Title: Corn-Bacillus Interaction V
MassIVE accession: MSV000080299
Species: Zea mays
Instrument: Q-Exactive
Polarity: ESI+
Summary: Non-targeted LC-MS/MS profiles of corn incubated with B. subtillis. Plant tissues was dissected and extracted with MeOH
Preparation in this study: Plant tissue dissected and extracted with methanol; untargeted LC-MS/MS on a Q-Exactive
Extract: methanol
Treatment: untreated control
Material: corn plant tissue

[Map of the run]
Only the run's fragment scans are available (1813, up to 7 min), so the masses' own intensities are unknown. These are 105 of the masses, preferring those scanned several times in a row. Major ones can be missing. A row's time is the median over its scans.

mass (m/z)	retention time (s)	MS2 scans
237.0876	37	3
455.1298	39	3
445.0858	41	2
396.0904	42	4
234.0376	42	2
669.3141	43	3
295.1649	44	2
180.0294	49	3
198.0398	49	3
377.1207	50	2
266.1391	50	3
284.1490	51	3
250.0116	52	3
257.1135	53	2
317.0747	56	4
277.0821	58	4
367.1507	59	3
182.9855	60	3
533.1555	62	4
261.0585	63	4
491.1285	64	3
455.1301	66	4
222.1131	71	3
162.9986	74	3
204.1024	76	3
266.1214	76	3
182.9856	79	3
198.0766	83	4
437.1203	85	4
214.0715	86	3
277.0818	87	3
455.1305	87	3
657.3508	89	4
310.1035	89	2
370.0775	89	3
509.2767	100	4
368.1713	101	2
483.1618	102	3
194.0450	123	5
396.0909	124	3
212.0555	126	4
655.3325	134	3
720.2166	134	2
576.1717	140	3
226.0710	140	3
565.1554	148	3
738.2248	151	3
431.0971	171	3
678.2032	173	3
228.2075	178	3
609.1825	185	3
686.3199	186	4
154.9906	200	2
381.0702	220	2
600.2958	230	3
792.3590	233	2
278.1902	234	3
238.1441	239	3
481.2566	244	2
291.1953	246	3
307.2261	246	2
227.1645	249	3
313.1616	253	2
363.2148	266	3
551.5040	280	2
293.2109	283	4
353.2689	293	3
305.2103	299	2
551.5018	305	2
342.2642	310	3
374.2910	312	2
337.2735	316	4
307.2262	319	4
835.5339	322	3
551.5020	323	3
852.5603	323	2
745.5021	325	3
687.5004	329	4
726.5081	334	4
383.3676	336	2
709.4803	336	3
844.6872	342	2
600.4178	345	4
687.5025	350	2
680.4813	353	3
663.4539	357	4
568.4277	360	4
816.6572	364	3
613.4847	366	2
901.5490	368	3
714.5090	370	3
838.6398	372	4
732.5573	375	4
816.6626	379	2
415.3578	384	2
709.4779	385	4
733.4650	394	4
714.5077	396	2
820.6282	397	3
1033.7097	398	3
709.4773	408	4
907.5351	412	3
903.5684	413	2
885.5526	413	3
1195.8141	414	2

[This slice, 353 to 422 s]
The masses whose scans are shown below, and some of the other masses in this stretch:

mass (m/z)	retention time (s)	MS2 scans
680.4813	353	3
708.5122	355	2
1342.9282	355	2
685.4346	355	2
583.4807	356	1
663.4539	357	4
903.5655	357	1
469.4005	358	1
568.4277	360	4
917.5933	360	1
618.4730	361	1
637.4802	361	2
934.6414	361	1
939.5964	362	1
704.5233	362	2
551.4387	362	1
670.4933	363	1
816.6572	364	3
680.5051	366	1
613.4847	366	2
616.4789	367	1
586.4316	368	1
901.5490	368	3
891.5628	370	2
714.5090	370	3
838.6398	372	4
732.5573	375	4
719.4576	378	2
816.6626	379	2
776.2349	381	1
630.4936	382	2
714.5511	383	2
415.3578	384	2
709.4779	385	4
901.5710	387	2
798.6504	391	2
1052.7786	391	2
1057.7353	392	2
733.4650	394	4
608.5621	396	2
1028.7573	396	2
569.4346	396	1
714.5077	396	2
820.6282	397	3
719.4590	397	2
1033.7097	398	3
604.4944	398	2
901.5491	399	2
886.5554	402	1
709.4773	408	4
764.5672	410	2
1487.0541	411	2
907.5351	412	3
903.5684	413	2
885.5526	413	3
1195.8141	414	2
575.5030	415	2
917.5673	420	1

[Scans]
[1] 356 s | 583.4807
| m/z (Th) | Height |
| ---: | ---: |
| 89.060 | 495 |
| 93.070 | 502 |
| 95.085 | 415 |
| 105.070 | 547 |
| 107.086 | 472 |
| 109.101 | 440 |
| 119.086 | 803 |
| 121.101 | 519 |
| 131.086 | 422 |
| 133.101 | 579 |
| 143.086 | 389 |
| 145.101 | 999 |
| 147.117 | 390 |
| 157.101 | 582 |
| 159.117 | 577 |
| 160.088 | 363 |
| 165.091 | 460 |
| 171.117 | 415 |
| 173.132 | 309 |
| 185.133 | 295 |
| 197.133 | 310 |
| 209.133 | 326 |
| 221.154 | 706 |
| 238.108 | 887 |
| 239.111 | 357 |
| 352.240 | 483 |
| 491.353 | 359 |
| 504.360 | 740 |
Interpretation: Small ions: 173.132 C13H17+, 171.117 C13H15+, 159.117 C12H15+, 157.101 C12H13+, 147.117 C11H15+, 145.101 C11H13+, 143.086 C11H11+, 133.101 C10H13+, 131.086 C10H11+, 121.101 C9H13+, 119.086 C9H11+, 109.101 C8H13+, 107.086 C8H11+, 105.070 C8H9+, 95.085 C7H11+, 93.070 C7H9+, 89.060 C4H9O2+. Possible markers: 89.060 (polyethylene glycol unit). No confident formula. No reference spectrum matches.

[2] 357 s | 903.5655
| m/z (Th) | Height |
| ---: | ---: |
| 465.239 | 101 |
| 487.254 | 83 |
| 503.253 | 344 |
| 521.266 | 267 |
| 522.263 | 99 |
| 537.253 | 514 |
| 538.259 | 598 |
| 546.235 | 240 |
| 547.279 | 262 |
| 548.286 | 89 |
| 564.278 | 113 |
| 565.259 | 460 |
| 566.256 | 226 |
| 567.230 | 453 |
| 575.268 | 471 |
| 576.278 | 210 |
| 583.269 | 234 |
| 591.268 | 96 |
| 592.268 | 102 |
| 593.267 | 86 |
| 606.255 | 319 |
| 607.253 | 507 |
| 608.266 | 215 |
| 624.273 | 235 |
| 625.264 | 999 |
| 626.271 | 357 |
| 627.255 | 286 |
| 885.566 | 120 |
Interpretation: [M+H]+ of C55H74N4O7; a weak lead is C=Cc1c(C)c2cc3nc(c4c5nc(cc6[nH]c(cc1[nH]2)c(C)c6CC)C(C)=C5C(=O)OC4(O)C(=O)OC)C(CCC(=O)OCC=C(C)CCCC(C)CCCC(C)CCCC(C)C)C3C or something close to it. Estimated probability 0.55. Likely class: Tetrapyrroles and derivatives. This scan alone may not settle the call.
Peak formulas, by exact mass: 626.271: C35H38N4O7+•; 625.264: C35H37N4O7+; 624.273: C36H38N3O7+; 608.266: C37H38NO7+; 607.253: C35H35N4O6+; 593.267: C36H37N2O6+; 592.268: C37H38NO6+; 583.269: C36H39O7+; 576.278: C37H38NO5+; 575.268: C35H35N4O4+; 566.256: C35H36NO6+; 565.259: C36H37O6+; 564.278: C36H38NO5+; 547.279: C32H39N2O6+; 546.235: C31H34N2O7+•; 538.259: C34H36NO5+; 537.253: C32H33N4O4+; 521.266: C30H37N2O6+; 487.254: C25H35N4O6+; 465.239: C27H33N2O5+

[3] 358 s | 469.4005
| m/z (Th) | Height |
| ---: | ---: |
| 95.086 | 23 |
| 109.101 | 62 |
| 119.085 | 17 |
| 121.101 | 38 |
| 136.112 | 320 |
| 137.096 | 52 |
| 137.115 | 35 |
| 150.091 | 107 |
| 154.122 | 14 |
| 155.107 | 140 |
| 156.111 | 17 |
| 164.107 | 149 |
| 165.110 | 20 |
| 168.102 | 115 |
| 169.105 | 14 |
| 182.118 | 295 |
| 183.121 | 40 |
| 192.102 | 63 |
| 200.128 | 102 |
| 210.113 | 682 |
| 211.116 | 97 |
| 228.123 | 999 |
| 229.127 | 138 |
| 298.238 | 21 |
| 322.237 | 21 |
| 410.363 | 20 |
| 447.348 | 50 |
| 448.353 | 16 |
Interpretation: Ranked ion formulas (unconfirmed): C27H53N2O4+, score 0.54. The first would be C27H52N2O4 as [M+H]+. If C27H53N2O4+: assigned product ions: 228.123 C11H18NO4+, 210.113 C11H16NO3+, 200.128 C10H18NO3+, 192.102 C11H14NO2+, 182.118 C10H16NO2+, 168.102 C9H14NO2+, 164.107 C10H14NO+, 155.107 C9H15O2+, 150.091 C9H12NO+, 137.096 C9H13O+, 136.112 C9H14N+, 109.101 C8H13+. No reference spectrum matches.

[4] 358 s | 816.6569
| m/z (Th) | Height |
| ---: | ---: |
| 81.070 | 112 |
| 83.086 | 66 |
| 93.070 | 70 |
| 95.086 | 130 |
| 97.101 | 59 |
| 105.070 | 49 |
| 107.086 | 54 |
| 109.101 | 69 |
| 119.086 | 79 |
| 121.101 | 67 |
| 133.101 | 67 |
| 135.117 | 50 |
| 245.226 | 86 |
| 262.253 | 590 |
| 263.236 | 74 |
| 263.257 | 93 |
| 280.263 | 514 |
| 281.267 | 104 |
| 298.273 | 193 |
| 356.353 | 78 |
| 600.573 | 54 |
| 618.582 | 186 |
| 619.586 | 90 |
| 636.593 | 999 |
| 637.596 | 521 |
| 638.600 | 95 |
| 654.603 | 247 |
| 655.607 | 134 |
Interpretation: Likely formula C46H89NO10 ([M+H]+, ion C46H90NO10+). Estimated probability 0.85.
Peak formulas, by exact mass: 654.603: C40H80NO5+; 636.593: C40H78NO4+; 618.582: C40H76NO3+; 356.353: C22H46NO2+; 298.273: C18H36NO2+; 280.263: C18H34NO+; 263.236: C18H31O+; 262.253: C18H32N+; 245.226: C18H29+; 135.117: C10H15+; 133.101: C10H13+; 121.101: C9H13+; 119.086: C9H11+; 109.101: C8H13+; 107.086: C8H11+; 105.070: C8H9+; 97.101: C7H13+; 95.086: C7H11+; 93.070: C7H9+; 83.086: C6H11+; 81.070: C6H9+

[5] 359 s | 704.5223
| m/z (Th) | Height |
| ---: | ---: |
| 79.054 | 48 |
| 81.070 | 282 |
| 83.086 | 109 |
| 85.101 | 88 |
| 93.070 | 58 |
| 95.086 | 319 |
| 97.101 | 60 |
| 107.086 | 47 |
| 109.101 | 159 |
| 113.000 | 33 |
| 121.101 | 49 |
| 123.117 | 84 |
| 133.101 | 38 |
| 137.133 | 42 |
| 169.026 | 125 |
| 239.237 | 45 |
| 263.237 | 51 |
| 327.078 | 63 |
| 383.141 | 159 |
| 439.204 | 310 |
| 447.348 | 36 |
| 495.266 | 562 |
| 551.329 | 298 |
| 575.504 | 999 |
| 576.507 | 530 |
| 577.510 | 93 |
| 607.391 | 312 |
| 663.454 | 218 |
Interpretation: [M+NH4]+ of C38H71O8P; a weak lead is CCCCC=CCC=CCCCCCCCC(=O)OC(COC(=O)CCCCCCCCCCCCCCCC)COP(=O)(O)OC or something close to it.

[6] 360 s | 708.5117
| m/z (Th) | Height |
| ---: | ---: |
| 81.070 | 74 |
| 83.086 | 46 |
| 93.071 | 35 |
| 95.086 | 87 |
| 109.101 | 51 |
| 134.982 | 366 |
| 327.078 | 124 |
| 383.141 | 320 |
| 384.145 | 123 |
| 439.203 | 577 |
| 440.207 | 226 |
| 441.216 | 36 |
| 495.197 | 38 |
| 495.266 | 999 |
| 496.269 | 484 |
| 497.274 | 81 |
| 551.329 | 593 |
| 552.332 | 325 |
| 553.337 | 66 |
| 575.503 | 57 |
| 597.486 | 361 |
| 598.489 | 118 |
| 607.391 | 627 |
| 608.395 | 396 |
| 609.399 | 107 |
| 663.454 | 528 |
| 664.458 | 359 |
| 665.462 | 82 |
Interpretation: Precursor loses C2H7N to 663.454. Small ions: 109.101 C8H13+, 95.086 C7H11+, 81.070 C6H9+. Ranked ion formulas (unconfirmed): C37H76NO7P2+, score 0.09. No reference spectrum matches.

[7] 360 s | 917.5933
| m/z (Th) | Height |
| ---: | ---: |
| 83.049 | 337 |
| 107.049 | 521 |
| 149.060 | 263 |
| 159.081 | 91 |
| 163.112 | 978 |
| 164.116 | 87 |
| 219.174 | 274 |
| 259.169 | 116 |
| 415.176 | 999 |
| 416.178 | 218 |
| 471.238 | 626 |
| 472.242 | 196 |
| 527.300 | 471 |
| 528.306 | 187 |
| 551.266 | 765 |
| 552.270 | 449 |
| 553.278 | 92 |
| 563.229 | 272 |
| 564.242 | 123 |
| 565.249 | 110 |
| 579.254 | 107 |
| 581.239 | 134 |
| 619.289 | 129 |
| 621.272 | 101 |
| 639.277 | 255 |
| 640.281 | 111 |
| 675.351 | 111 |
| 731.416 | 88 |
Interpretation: Likely formula C28H43O3P ([2M+H]+, ion C56H87O6P2+). Another ion of the same compound would help confirm this. Estimated probability 0.72.
Peak formulas, by exact mass: 551.266: C29H45O6P2+; 259.169: C17H23O2+; 219.174: C15H23O+; 163.112: C11H15O+; 159.081: C11H11O+; 149.060: C9H9O2+; 107.049: C7H7O+; 83.049: C5H7O+

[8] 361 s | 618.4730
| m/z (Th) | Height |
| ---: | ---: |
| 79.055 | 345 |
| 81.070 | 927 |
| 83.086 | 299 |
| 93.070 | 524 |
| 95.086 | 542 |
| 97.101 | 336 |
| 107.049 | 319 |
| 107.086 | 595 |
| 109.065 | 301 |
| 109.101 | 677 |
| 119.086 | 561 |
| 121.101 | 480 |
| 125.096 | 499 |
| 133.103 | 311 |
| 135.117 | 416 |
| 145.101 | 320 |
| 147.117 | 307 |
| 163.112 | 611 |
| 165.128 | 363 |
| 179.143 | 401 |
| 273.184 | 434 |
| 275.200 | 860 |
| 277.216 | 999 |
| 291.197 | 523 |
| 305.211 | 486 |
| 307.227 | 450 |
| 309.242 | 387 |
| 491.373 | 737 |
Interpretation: Ranked ion formulas (unconfirmed): C37H64NO6+, score 0.82. The first would be C37H60O6 as [M+NH4]+. If C37H64NO6+: fragment formulas: 491.373 C30H51O5+, 309.242 C19H33O3+, 307.227 C19H31O3+, 305.211 C19H29O3+, 291.197 C18H27O3+, 277.216 C18H29O2+, 275.200 C18H27O2+, 273.184 C18H25O2+, 179.143 C12H19O+, 165.128 C11H17O+, 163.112 C11H15O+, 147.117 C11H15+, 145.101 C11H13+, 135.117 C10H15+, 125.096 C8H13O+, 121.101 C9H13+, 119.086 C9H11+, 109.101 C8H13+, 109.065 C7H9O+, 107.086 C8H11+, 107.049 C7H7O+, 97.101 C7H13+, 95.086 C7H11+, 93.070 C7H9+, 83.086 C6H11+, 81.070 C6H9+, 79.055 C6H7+. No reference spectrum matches.

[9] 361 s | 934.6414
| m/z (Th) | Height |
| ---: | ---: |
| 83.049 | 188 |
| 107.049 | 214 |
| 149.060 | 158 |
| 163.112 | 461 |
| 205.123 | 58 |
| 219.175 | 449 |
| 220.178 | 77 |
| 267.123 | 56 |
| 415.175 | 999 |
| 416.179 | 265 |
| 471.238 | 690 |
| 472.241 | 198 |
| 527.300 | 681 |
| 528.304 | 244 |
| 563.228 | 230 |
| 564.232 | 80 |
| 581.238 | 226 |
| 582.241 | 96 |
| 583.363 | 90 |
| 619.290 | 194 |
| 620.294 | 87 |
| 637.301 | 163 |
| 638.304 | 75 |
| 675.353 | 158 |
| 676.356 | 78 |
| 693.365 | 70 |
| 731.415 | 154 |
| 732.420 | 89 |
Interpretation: [M+NH4]+ of C56H84O10; best candidate, uncertain: CC(C)(C)c1cc(CCC(=O)OCC(CO)(COC(=O)CCc2cc(C(C)(C)C)c(O)c(C(C)(C)C)c2)COC(=O)CCc2cc(C(C)(C)C)c(O)c(C(C)(C)C)c2)cc(C(C)(C)C)c1O. Estimated probability 0.64. Likely class: Benzene and substituted derivatives.
Peak formulas, by exact mass: 693.365: C40H53O10+; 637.301: C36H45O10+; 583.363: C35H51O7+; 581.238: C32H37O10+; 527.300: C31H43O7+; 471.238: C27H35O7+; 415.175: C23H27O7+; 267.123: C14H19O5+; 219.175: C15H23O+; 205.123: C13H17O2+; 163.112: C11H15O+; 149.060: C9H9O2+; 107.049: C7H7O+; 83.049: C5H7O+
Possible structures for C56H84O10 [M+NH4]+ (probability): CC(C)(C)c1cc(CCC(=O)OCC(CO)(COC(=O)CCc2cc(C(C)(C)C)c(O)c(C(C)(C)C)c2)COC(=O)CCc2cc(C(C)(C)C)c(O)c(C(C)(C)C)c2)cc(C(C)(C)C)c1O 0.64; not listed 0.36

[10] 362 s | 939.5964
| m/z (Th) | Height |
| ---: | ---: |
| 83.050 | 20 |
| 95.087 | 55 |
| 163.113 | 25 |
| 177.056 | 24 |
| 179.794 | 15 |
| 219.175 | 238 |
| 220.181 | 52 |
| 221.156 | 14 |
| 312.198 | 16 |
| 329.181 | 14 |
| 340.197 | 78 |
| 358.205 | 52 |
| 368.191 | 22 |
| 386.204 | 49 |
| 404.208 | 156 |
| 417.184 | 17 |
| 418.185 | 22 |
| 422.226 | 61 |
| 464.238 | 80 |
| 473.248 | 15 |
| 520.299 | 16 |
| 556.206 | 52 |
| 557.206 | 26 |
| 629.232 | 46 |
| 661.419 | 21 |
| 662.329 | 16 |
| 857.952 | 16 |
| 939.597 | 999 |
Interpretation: Appears at about the same time as scan 9, and the two masses fit one molecule, C56H84O10, as [M+NH4]+ there and [M+Na]+ here. That would make the ion C56H84NaO10+.
Peak formulas, by exact mass: 939.597: precursor; 556.206: C31H33NaO8+•; 464.238: C23H37NaO8+•; 386.204: C30H26+•; 329.181: C13H29O9+; 220.181: C15H24O+•; 219.175: C15H23O+; 177.056: C10H9O3+; 163.113: C11H15O+; 83.050: C5H7O+
Possible structures for C56H84O10 [M+Na]+ (probability): CC(C)(C)c1cc(CCC(=O)OCC(CO)(COC(=O)CCc2cc(C(C)(C)C)c(O)c(C(C)(C)C)c2)COC(=O)CCc2cc(C(C)(C)C)c(O)c(C(C)(C)C)c2)cc(C(C)(C)C)c1O 0.34; not listed 0.66

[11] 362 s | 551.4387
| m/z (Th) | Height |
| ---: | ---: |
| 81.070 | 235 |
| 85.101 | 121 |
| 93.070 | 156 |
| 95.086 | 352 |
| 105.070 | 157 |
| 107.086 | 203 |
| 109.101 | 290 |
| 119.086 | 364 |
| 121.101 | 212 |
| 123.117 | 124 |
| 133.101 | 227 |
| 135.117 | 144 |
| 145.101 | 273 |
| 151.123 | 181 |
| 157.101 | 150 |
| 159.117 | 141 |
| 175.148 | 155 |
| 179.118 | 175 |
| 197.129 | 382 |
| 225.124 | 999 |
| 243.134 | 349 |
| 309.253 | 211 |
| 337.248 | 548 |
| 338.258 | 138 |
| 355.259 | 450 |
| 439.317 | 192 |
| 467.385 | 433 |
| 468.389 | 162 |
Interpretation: Ion formula probably C32H59N2O5+. This scan alone may not settle the call. Estimated probability 0.70.
Peak formulas, by exact mass: 467.385: C27H51N2O4+ (C5H8O lost); 439.317: C24H43N2O5+; 355.259: C19H35N2O4+; 338.258: C19H34N2O3+•; 337.248: C19H33N2O3+; 309.253: C18H33N2O2+; 243.134: C11H19N2O4+; 225.124: C11H17N2O3+; 197.129: C10H17N2O2+; 179.118: C10H15N2O+; 175.148: C13H19+; 159.117: C12H15+; 157.101: C12H13+; 151.123: C9H15N2+; 145.101: C11H13+; 135.117: C10H15+; 133.101: C10H13+; 123.117: C9H15+; 121.101: C9H13+; 119.086: C9H11+; 109.101: C8H13+; 107.086: C8H11+; 105.070: C8H9+; 95.086: C7H11+; 93.070: C7H9+; 85.101: C6H13+; 81.070: C6H9+

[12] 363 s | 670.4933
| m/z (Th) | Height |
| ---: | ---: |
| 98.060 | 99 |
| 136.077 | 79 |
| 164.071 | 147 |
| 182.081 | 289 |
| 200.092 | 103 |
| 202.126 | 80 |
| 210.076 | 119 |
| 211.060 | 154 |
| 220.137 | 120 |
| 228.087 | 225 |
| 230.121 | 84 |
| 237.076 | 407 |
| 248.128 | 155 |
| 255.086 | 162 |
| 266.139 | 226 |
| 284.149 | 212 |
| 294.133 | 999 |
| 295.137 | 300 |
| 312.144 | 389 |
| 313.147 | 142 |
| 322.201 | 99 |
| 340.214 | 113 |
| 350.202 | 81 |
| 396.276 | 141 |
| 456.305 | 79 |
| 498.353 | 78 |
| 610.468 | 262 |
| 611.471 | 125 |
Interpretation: No confident formula. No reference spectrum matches.

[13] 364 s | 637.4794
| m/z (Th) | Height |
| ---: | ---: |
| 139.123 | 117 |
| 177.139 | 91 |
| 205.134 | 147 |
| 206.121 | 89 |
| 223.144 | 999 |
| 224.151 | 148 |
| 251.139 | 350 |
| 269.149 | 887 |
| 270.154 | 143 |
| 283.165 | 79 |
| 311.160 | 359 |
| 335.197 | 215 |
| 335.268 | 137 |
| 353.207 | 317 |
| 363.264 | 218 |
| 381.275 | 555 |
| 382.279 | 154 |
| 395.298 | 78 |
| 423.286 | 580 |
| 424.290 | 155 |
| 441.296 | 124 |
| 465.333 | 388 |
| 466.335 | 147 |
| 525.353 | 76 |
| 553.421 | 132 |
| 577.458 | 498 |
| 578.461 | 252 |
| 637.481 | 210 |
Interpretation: Precursor loses C2H4O2 to 577.458. Ranked ion formulas (unconfirmed): C36H65N2O7+, score 0.54. If C36H65N2O7+: fragment formulas: 577.458 C34H61N2O5+, 553.421 C31H57N2O6+, 525.353 C28H49N2O7+, 465.333 C26H45N2O5+, 441.296 C23H41N2O6+, 423.286 C23H39N2O5+, 381.275 C21H37N2O4+, 363.264 C21H35N2O3+, 353.207 C18H29N2O5+, 335.268 C20H35N2O2+, 335.197 C18H27N2O4+, 311.160 C15H23N2O5+, 283.165 C14H23N2O4+, 269.149 C13H21N2O4+, 251.139 C13H19N2O3+, 223.144 C12H19N2O2+, 205.134 C12H17N2O+, 177.139 C11H17N2+, 139.123 C8H15N2+. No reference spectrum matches.

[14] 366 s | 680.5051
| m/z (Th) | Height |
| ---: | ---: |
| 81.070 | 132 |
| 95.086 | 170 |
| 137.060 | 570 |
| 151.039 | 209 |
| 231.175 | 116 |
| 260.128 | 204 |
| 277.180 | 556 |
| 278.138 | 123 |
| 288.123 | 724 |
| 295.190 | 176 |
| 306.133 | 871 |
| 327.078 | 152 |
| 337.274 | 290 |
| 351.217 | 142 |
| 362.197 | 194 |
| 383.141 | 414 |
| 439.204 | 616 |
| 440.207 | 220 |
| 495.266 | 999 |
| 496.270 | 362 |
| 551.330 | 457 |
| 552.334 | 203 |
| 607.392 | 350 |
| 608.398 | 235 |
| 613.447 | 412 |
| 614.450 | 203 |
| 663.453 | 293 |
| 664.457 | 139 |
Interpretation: Small ions: 95.086 C7H11+, 81.070 C6H9+. No confident formula. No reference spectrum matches.

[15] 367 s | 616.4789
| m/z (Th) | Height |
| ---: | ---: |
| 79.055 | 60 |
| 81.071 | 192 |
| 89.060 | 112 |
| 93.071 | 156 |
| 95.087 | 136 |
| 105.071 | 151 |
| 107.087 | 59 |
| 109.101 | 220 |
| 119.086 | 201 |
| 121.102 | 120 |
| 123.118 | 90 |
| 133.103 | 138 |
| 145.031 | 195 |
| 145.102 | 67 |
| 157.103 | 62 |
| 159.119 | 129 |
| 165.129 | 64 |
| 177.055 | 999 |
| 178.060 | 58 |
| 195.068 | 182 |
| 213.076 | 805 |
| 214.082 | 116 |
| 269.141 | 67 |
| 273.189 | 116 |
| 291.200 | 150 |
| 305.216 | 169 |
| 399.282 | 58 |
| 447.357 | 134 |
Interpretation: Small ions: 123.118 C9H15+, 119.086 C9H11+, 109.101 C8H13+, 95.087 C7H11+, 93.071 C7H9+, 89.060 C4H9O2+, 81.071 C6H9+, 79.055 C6H7+. No confident formula. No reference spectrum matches.

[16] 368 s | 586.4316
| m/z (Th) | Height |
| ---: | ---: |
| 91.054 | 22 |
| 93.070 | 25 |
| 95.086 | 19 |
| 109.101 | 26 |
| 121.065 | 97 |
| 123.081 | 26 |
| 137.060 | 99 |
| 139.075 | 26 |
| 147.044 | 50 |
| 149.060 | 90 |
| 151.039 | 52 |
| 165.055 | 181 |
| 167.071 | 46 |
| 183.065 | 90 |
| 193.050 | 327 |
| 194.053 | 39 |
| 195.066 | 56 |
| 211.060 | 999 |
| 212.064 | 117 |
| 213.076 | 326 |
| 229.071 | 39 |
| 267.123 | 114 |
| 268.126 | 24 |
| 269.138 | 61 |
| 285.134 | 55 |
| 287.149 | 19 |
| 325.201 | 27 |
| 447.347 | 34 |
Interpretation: Ion formula probably C32H60NO8+. Estimated probability 0.62.
Peak formulas, by exact mass: 285.134: C14H21O6+; 269.138: C14H21O5+; 267.123: C14H19O5+; 213.076: C10H13O5+; 211.060: C10H11O5+; 195.066: C10H11O4+; 193.050: C10H9O4+; 183.065: C9H11O4+; 167.071: C9H11O3+; 165.055: C9H9O3+; 151.039: C8H7O3+; 149.060: C9H9O2+; 147.044: C9H7O2+; 137.060: C8H9O2+; 121.065: C8H9O+

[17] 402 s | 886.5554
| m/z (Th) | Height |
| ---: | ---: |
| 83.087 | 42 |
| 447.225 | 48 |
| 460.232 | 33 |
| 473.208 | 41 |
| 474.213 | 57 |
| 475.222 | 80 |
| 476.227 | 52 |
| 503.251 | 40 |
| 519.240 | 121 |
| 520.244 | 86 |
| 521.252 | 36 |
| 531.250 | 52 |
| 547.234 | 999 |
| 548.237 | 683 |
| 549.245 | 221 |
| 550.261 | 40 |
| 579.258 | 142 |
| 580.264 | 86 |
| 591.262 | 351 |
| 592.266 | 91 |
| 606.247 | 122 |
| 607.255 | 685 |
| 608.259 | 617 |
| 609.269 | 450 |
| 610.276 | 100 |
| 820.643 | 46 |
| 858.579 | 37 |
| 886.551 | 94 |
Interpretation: Likely formula C55H72N4O6 ([M+H]+, ion C55H73N4O6+). The selected precursor is its M+1 isotope peak. Estimated probability 0.71.

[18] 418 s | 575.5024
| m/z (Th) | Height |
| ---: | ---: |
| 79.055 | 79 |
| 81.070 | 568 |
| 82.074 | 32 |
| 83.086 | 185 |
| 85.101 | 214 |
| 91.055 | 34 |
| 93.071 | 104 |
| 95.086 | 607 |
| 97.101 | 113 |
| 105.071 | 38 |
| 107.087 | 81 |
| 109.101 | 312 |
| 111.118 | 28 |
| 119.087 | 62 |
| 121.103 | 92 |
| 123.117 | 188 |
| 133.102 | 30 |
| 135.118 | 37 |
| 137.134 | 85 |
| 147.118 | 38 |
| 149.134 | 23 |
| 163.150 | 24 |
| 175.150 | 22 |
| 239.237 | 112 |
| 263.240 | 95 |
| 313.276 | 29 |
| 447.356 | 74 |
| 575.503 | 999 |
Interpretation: Ranked ion formulas (unconfirmed): C37H67O4+, score 0.71. The first would be C37H66O4 as [M+H]+. If C37H67O4+: fragments: 313.276 C19H37O3+, 239.237 C16H31O+, 147.118 C11H15+, 123.117 C9H15+, 111.118 C8H15+, 109.101 C8H13+, 105.071 C8H9+, 97.101 C7H13+, 95.086 C7H11+, 93.071 C7H9+, 91.055 C7H7+, 85.101 C6H13+, 83.086 C6H11+, 81.070 C6H9+, 79.055 C6H7+. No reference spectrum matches.

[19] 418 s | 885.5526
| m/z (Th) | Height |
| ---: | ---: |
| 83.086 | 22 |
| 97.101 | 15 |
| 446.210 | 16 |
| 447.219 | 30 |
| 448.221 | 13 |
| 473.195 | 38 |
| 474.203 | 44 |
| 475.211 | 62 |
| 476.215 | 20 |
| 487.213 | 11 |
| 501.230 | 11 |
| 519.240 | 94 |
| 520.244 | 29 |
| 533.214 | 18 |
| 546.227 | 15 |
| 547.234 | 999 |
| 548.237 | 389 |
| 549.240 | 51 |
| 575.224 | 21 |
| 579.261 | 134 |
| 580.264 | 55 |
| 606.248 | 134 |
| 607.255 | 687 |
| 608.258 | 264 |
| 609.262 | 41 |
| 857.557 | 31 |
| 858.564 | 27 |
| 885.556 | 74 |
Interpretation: Likely formula C55H72N4O6 ([M+H]+, ion C55H73N4O6+). Estimated probability 0.89. Likely class: Tetrapyrroles and derivatives.
Peak formulas, by exact mass: 885.556: precursor; 607.255: C35H35N4O6+; 606.248: C35H34N4O6+•; 579.261: C34H35N4O5+; 547.234: C33H31N4O4+; 519.240: C32H31N4O3+; 474.203: C27H28N3O5+

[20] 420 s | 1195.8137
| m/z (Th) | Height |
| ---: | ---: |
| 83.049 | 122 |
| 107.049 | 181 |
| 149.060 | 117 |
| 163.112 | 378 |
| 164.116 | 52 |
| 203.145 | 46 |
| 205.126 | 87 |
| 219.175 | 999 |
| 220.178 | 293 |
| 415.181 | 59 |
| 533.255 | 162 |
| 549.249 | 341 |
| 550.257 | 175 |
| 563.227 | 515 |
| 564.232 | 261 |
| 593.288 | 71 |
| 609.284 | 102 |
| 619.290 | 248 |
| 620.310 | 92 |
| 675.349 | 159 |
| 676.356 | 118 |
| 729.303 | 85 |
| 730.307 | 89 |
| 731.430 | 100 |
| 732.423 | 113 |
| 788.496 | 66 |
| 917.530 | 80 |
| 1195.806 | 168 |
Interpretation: Ion formula probably C73H112NO12+. The selected precursor is its M+1 isotope peak.

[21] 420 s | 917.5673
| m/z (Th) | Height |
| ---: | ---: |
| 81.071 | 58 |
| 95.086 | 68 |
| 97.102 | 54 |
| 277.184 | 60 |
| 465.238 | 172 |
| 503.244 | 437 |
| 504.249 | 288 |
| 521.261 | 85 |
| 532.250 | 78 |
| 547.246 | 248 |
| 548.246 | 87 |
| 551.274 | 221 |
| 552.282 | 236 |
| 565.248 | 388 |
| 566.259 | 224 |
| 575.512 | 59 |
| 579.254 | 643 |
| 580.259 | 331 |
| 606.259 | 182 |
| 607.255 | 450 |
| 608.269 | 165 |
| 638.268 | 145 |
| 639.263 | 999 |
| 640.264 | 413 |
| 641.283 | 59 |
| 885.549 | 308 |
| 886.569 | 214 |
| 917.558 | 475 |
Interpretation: Small ions: 97.102 C7H13+, 95.086 C7H11+, 81.071 C6H9+. No confident formula. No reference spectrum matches.

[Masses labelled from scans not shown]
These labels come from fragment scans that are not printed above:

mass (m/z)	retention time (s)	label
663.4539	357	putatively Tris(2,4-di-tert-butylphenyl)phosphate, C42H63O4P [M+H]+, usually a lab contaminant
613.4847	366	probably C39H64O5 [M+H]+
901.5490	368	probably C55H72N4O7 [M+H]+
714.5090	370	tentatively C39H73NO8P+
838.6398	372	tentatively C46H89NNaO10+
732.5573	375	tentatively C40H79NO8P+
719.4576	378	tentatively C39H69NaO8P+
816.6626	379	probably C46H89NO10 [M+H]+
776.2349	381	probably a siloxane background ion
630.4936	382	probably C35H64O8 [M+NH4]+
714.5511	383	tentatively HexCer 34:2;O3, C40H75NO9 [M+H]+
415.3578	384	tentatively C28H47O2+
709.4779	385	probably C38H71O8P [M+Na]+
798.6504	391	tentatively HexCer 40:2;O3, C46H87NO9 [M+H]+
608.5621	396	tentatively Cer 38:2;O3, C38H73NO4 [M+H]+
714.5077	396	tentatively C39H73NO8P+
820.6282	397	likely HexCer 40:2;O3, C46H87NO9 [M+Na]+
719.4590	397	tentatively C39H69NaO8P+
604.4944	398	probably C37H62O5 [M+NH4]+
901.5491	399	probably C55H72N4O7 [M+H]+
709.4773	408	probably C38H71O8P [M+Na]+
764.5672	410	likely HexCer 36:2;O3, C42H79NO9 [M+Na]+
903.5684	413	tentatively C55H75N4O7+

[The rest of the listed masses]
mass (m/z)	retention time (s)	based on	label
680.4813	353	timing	probably [M+NH4]+ of the molecule that gives 663.4539 (putatively Tris(2,4-di-tert-butylphenyl)phosphate), usually a lab contaminant
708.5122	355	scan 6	unknown
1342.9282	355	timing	probably [2M+NH4]+ of the molecule that gives 663.4539 (putatively Tris(2,4-di-tert-butylphenyl)phosphate), usually a lab contaminant
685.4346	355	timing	probably [M+Na]+ of the molecule that gives 663.4539 (putatively Tris(2,4-di-tert-butylphenyl)phosphate), usually a lab contaminant
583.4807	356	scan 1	unknown
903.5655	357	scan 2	tentatively C=Cc1c(C)c2cc3nc(c4c5nc(cc6[nH]c(cc1[nH]2)c(C)c6CC)C(C)=C5C(=O)OC4(O)C(=O)OC)C(CCC(=O)OCC=C(C)CCCC(C)CCCC(C)CCCC(C)C)C3C or an isomer, C55H74N4O7 [M+H]+
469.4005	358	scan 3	unknown
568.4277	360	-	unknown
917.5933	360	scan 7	probably C28H43O3P [2M+H]+
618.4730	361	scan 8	unknown
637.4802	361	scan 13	unknown
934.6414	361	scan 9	tentatively CC(C)(C)c1cc(CCC(=O)OCC(CO)(COC(=O)CCc2cc(C(C)(C)C)c(O)c(C(C)(C)C)c2)COC(=O)CCc2cc(C(C)(C)C)c(O)c(C(C)(C)C)c2)cc(C(C)(C)C)c1O, C56H84O10 [M+NH4]+, usually a lab contaminant
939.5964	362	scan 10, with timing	probably [M+Na]+ of the molecule that gives 934.6414 (C56H84O10), usually a lab contaminant
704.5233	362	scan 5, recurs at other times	tentatively CCCCC=CCC=CCCCCCCCC(=O)OC(COC(=O)CCCCCCCCCCCCCCCC)COP(=O)(O)OC or an isomer, C38H71O8P [M+NH4]+ (perhaps background, or a peak's tail)
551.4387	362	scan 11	tentatively C32H59N2O5+
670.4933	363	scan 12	unknown
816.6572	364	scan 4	probably C46H89NO10 [M+H]+
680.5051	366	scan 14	unknown
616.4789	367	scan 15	unknown
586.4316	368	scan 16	tentatively C32H60NO8+
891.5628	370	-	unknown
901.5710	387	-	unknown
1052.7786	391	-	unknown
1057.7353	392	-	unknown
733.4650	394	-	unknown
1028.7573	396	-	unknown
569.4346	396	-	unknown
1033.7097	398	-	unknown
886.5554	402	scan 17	perhaps an isotope peak of C55H73N4O6+
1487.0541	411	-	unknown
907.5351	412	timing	probably [M+Na]+ of the molecule that gives 885.5526 (C55H72N4O6)
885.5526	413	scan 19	probably C55H72N4O6 [M+H]+
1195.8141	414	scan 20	perhaps an isotope peak of C73H112NO12+
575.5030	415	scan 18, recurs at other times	unknown (perhaps background, or a peak's tail)
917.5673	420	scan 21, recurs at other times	unknown (perhaps background, or a peak's tail)

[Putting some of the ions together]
- At 357 s, 4 masses probably come from one molecule, putatively Tris(2,4-di-tert-butylphenyl)phosphate (C42H63O4P), usually a lab contaminant: 663.4539 [M+H]+, 685.4346 [M+Na]+, 680.4813 [M+NH4]+ and 1342.9282 [2M+NH4]+.
- At 361 s, 2 masses probably come from one molecule, tentatively CC(C)(C)c1cc(CCC(=O)OCC(CO)(COC(=O)CCc2cc(C(C)(C)C)c(O)c(C(C)(C)C)c2)COC(=O)CCc2cc(C(C)(C)C)c(O)c(C(C)(C)C)c2)cc(C(C)(C)C)c1O (C56H84O10), usually a lab contaminant: 934.6414 [M+NH4]+ and 939.5964 [M+Na]+.
- At 413 s, 2 masses probably come from one molecule, C55H72N4O6: 885.5526 [M+H]+ and 907.5351 [M+Na]+.